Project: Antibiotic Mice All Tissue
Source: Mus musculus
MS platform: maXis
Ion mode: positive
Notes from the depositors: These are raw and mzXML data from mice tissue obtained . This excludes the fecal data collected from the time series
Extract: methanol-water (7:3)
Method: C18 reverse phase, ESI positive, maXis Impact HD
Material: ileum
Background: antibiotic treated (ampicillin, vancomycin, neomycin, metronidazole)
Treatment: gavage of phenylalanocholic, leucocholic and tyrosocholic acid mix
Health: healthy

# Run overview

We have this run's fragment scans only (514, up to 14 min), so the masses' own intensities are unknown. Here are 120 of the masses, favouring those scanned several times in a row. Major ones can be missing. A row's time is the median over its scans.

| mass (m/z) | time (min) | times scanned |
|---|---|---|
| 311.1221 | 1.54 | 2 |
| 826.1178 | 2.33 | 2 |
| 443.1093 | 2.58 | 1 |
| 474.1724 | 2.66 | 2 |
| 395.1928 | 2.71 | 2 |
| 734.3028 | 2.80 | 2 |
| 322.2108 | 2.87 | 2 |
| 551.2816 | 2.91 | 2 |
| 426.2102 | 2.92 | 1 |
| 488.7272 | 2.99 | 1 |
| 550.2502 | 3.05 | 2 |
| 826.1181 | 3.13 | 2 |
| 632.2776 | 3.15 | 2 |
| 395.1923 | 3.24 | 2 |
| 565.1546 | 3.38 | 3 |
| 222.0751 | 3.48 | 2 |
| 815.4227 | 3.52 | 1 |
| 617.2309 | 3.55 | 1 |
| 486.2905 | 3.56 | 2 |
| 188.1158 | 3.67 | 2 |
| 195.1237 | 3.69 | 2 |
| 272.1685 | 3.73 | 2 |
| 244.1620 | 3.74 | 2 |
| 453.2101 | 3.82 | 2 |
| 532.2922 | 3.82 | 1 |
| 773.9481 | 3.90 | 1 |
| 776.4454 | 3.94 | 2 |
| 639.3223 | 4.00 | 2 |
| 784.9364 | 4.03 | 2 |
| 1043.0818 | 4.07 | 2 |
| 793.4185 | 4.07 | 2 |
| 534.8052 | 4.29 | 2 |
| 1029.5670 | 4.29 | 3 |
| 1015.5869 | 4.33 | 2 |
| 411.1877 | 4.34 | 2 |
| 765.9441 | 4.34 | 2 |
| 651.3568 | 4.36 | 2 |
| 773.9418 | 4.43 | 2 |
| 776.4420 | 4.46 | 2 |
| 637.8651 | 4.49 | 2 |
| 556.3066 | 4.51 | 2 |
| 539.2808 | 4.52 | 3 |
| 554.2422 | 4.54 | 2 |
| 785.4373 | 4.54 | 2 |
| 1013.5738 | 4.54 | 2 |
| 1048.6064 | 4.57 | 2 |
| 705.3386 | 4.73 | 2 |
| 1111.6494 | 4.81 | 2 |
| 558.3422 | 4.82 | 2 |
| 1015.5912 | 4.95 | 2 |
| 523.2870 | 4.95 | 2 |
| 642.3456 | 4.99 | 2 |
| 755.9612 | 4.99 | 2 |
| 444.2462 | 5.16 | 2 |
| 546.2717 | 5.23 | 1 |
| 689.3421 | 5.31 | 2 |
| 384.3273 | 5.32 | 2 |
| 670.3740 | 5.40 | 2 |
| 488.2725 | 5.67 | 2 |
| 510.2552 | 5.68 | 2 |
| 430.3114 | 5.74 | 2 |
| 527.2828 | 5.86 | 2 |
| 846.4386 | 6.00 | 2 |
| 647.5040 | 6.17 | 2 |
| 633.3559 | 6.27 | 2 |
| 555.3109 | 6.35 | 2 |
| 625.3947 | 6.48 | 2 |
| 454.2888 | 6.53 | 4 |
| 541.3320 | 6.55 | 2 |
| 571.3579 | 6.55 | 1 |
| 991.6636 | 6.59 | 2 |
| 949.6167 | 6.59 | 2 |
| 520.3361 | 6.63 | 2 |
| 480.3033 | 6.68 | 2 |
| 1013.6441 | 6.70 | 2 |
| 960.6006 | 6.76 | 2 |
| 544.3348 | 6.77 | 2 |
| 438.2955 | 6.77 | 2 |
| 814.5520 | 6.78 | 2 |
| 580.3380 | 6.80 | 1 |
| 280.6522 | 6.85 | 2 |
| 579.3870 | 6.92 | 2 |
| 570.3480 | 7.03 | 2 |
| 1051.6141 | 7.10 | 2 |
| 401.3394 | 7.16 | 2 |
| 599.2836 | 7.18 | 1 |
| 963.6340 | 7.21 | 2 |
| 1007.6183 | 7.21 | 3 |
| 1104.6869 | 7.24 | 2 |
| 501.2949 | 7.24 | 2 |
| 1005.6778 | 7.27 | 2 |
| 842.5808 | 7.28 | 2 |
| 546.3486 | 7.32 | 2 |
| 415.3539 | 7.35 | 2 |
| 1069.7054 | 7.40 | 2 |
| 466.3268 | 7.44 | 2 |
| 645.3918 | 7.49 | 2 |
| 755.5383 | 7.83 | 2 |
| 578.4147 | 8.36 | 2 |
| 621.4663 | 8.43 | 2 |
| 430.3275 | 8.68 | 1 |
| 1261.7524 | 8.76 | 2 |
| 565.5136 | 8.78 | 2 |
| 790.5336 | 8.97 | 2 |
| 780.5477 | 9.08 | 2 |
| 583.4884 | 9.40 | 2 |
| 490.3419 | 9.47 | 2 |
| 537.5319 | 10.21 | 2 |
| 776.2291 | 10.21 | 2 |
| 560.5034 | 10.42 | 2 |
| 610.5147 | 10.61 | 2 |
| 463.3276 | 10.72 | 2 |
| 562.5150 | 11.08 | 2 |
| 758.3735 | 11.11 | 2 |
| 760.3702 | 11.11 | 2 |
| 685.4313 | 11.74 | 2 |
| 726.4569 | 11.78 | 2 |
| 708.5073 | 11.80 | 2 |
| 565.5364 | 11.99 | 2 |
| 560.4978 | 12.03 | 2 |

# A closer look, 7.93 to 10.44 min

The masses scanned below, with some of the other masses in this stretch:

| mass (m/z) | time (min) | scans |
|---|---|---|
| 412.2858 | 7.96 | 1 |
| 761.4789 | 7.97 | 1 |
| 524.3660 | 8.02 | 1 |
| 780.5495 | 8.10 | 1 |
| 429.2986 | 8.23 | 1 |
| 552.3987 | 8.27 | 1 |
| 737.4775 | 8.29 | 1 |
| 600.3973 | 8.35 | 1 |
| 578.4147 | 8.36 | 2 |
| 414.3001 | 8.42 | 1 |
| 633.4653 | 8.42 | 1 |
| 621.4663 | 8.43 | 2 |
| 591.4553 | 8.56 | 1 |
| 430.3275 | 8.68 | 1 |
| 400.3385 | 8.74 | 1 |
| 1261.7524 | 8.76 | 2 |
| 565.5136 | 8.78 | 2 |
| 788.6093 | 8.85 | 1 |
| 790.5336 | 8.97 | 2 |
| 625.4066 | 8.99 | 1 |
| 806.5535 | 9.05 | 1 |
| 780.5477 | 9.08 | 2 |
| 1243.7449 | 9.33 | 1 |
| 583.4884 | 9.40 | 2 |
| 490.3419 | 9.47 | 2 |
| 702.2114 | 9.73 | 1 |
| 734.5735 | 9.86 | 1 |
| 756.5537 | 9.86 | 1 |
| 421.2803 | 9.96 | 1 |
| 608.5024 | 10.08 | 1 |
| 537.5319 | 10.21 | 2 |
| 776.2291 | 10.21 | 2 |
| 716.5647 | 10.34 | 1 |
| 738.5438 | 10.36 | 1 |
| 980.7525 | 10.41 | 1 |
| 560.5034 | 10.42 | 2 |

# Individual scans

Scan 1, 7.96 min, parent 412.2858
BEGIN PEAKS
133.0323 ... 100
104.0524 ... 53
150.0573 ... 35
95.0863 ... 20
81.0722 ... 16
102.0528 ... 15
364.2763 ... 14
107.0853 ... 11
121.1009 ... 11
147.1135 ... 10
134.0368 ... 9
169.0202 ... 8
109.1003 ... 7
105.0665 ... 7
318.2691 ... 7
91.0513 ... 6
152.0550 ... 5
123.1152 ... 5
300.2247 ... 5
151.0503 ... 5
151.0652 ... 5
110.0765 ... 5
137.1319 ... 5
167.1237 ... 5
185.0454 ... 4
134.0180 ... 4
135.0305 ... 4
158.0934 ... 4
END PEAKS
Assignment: A weak lead: FA 18:2 amide of methionine, C23H41NO3S, [M+H]+. Confidence 0.57.
Peak formulas, by exact mass: m/z 150.0573 C5H12NO2S+; m/z 137.1319 C10H17+; m/z 133.0323 C5H9O2S+; m/z 123.1152 C9H15+; m/z 121.1009 C9H13+; m/z 109.1003 C8H13+; m/z 107.0853 C8H11+; m/z 104.0524 C4H10NS+; m/z 95.0863 C7H11+

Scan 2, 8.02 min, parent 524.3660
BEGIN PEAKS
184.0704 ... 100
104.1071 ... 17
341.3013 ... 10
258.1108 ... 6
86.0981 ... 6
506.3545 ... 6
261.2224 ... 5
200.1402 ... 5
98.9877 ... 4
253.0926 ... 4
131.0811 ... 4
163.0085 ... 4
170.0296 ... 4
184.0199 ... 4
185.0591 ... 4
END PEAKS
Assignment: Composition C26H55NO7P+; not identified further. A better scan would help confirm this.

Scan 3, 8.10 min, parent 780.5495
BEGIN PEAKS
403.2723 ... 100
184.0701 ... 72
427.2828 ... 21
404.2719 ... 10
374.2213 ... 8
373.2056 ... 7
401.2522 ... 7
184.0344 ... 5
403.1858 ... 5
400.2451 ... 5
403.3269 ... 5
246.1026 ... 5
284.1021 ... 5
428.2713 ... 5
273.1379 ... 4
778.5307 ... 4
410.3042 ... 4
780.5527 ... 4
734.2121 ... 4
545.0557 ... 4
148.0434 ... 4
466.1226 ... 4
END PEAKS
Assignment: Likely formula C44H78NO8P ([M+H]+, ion C44H79NO8P+). Confidence 0.81.
Peak formulas, by exact mass: m/z 780.5527 precursor; m/z 284.1021 C13H19NO4P+

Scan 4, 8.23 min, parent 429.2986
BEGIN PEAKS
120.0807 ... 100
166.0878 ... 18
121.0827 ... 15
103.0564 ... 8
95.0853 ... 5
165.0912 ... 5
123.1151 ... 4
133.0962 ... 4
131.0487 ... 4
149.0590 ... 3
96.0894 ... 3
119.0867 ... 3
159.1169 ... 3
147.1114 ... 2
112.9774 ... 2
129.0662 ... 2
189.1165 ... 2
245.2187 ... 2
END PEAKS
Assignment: Low-mass fragments fit 120.0807 C8H10N+, 95.0853 C7H11+.

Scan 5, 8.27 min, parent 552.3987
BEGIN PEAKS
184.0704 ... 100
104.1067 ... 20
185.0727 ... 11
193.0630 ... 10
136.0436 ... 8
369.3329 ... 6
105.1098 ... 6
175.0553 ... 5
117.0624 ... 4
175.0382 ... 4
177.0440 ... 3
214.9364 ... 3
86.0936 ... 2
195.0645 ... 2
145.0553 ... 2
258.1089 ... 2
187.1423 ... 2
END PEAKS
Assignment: Composition C28H59NO7P+; not identified further.

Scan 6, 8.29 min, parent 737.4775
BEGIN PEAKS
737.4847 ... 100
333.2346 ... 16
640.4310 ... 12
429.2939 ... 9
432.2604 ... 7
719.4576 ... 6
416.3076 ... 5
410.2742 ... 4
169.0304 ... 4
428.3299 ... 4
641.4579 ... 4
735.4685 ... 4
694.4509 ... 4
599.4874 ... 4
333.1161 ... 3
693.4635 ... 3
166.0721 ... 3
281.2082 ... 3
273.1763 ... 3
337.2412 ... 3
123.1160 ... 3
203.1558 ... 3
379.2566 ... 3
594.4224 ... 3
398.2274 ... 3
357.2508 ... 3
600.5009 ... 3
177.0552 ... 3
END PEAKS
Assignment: Likely formula C40H66N4O7 ([M+Na]+, ion C40H66N4NaO7+). Another ion of the same compound would help confirm this. Confidence 0.74.
Peak formulas, by exact mass: m/z 737.4847 precursor; m/z 694.4509 C39H63N2NaO7+•; m/z 693.4635 C39H64N3NaO6+•; m/z 600.5009 C38H66NO4+; m/z 432.2604 C25H35N3NaO2+; m/z 410.2742 C23H37N3NaO2+; m/z 337.2412 C14H33N4O5+; m/z 333.2346 C16H33N2O5+; m/z 273.1763 C11H26N2NaO4+; m/z 177.0552 C10H9O3+; m/z 166.0721 C8H10N2O2+•; m/z 123.1160 C9H15+

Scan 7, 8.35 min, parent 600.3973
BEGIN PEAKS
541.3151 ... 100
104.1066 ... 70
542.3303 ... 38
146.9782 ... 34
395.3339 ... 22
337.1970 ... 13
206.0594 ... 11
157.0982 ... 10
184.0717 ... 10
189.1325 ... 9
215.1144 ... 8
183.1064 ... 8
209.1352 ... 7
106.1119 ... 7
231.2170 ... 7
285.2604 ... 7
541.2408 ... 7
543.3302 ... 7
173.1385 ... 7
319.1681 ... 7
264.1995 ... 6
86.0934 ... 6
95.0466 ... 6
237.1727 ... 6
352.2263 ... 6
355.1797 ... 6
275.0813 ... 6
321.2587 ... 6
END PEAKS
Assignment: Best ion formula, uncertain: C30H60NNaO7P+.

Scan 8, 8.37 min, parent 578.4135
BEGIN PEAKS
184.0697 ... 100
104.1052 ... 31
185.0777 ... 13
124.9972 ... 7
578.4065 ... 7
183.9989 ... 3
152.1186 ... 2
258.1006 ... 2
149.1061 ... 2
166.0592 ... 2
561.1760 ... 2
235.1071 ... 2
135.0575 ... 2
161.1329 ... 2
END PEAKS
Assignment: Composition C30H61NO7P+; not identified further. A better scan would help confirm this.

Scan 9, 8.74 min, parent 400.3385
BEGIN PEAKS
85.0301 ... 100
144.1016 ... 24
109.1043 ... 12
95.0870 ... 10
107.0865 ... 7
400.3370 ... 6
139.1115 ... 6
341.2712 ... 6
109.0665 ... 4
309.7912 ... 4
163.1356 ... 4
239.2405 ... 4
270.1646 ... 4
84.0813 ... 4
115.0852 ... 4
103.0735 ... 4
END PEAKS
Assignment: Composition C23H46NO4+; not identified further. A better scan would help confirm this. Some main peaks are unassigned, so the spectrum may be mixed.

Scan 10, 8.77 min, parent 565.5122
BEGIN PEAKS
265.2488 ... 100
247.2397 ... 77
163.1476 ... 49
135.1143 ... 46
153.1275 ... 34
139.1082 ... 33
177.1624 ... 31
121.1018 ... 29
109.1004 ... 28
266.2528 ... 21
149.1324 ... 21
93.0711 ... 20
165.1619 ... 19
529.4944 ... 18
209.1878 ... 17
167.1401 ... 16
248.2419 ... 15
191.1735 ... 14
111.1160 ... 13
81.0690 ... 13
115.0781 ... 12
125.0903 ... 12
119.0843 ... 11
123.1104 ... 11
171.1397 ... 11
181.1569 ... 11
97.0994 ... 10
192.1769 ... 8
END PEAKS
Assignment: Composition C36H69O4+; not identified further. Confidence 1.00. Class: Fatty Acyls.
Peak formulas, by exact mass: m/z 529.4944 C36H65O2+; m/z 247.2397 C18H31+; m/z 209.1878 C14H25O+; m/z 181.1569 C12H21O+; m/z 177.1624 C13H21+; m/z 163.1476 C12H19+; m/z 153.1275 C10H17O+; m/z 149.1324 C11H17+; m/z 121.1018 C9H13+; m/z 119.0843 C9H11+; m/z 111.1160 C8H15+; m/z 109.1004 C8H13+; m/z 81.0690 C6H9+

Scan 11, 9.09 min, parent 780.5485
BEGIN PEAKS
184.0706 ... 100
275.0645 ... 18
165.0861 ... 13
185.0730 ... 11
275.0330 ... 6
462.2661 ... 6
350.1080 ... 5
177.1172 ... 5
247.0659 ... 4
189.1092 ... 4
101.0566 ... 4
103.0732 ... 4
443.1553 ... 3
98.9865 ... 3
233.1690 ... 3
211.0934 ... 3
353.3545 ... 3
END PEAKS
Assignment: Composition C44H79NO8P+; not identified further.

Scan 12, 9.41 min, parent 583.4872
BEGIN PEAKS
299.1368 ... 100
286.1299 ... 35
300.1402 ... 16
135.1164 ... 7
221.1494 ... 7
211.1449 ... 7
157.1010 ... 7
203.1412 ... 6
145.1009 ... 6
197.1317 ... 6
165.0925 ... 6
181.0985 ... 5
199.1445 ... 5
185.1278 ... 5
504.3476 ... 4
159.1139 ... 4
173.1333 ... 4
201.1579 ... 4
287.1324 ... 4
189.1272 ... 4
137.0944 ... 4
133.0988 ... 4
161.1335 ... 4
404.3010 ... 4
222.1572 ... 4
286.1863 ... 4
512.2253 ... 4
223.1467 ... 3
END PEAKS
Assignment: Low-mass fragments fit 157.1010 C12H13+, 145.1009 C11H13+, 135.1164 C10H15+.

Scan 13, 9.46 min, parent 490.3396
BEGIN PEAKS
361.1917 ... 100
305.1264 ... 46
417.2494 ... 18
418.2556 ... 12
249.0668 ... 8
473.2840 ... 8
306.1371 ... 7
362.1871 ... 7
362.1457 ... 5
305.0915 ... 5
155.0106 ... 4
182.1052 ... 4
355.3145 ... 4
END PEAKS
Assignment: Best ion formula, uncertain: C29H49NO3P+. Another ion of the same compound would help confirm this. Confidence 0.85.
Peak formulas, by exact mass: m/z 362.1871 C20H29NO3P+; m/z 361.1917 C21H30O3P+; m/z 249.0668 C13H14O3P+

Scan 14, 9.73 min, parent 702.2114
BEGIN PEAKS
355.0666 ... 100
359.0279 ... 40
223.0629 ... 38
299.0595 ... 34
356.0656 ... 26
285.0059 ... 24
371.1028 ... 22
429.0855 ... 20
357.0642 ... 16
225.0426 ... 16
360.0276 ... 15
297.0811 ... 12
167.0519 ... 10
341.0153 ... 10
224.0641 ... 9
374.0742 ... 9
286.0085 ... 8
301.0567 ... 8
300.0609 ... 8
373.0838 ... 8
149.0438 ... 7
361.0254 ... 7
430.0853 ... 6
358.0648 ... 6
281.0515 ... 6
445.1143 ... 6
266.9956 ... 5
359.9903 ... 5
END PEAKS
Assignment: Likely siloxane background ion. Confidence 0.95.

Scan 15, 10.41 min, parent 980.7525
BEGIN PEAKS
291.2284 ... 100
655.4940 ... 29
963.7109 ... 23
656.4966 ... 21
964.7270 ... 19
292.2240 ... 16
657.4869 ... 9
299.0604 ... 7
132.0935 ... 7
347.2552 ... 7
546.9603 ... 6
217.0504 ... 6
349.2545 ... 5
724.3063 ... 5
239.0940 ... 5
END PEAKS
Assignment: Best ion formula, uncertain: C60H102NO9+.

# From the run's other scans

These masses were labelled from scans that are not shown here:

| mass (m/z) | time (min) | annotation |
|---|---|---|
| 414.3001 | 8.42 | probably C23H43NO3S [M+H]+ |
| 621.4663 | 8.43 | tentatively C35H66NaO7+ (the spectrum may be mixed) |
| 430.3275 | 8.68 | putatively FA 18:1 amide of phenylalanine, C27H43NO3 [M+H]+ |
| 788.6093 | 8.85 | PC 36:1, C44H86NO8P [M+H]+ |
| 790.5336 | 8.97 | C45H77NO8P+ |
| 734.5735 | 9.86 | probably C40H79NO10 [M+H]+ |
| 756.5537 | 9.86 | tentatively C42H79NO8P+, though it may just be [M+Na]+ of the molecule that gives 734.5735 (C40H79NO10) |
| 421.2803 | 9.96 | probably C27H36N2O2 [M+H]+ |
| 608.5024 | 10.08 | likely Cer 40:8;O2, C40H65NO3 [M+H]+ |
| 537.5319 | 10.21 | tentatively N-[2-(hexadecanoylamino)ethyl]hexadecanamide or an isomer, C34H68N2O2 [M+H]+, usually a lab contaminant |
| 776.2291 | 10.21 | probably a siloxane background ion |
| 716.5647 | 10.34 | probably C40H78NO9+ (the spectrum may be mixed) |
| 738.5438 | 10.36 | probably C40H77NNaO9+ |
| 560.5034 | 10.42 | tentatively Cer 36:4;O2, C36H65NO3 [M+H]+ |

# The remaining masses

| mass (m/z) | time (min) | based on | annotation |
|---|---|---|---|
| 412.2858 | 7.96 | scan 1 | tentatively FA 18:2 amide of methionine, C23H41NO3S [M+H]+ |
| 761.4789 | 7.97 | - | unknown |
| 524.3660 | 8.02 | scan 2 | probably C26H55NO7P+ |
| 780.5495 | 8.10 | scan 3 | probably C44H78NO8P [M+H]+ |
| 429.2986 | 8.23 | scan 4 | unknown |
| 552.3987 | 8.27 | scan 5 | probably C28H59NO7P+ |
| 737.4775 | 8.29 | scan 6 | probably C40H66N4O7 [M+Na]+ |
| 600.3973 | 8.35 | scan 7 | tentatively C30H60NNaO7P+ |
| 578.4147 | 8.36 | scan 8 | probably C30H61NO7P+ |
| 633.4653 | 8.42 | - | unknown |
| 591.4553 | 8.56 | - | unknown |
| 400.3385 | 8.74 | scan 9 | probably C23H46NO4+ (the spectrum may be mixed) |
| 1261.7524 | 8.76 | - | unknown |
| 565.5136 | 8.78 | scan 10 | C36H69O4+ |
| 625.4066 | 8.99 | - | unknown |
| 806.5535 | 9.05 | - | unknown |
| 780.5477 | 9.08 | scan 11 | probably C44H79NO8P+ |
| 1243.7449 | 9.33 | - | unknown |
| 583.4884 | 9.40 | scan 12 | unknown |
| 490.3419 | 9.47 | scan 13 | tentatively C29H49NO3P+ |
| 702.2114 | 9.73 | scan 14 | probably a siloxane background ion |
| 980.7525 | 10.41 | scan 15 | tentatively C60H102NO9+ |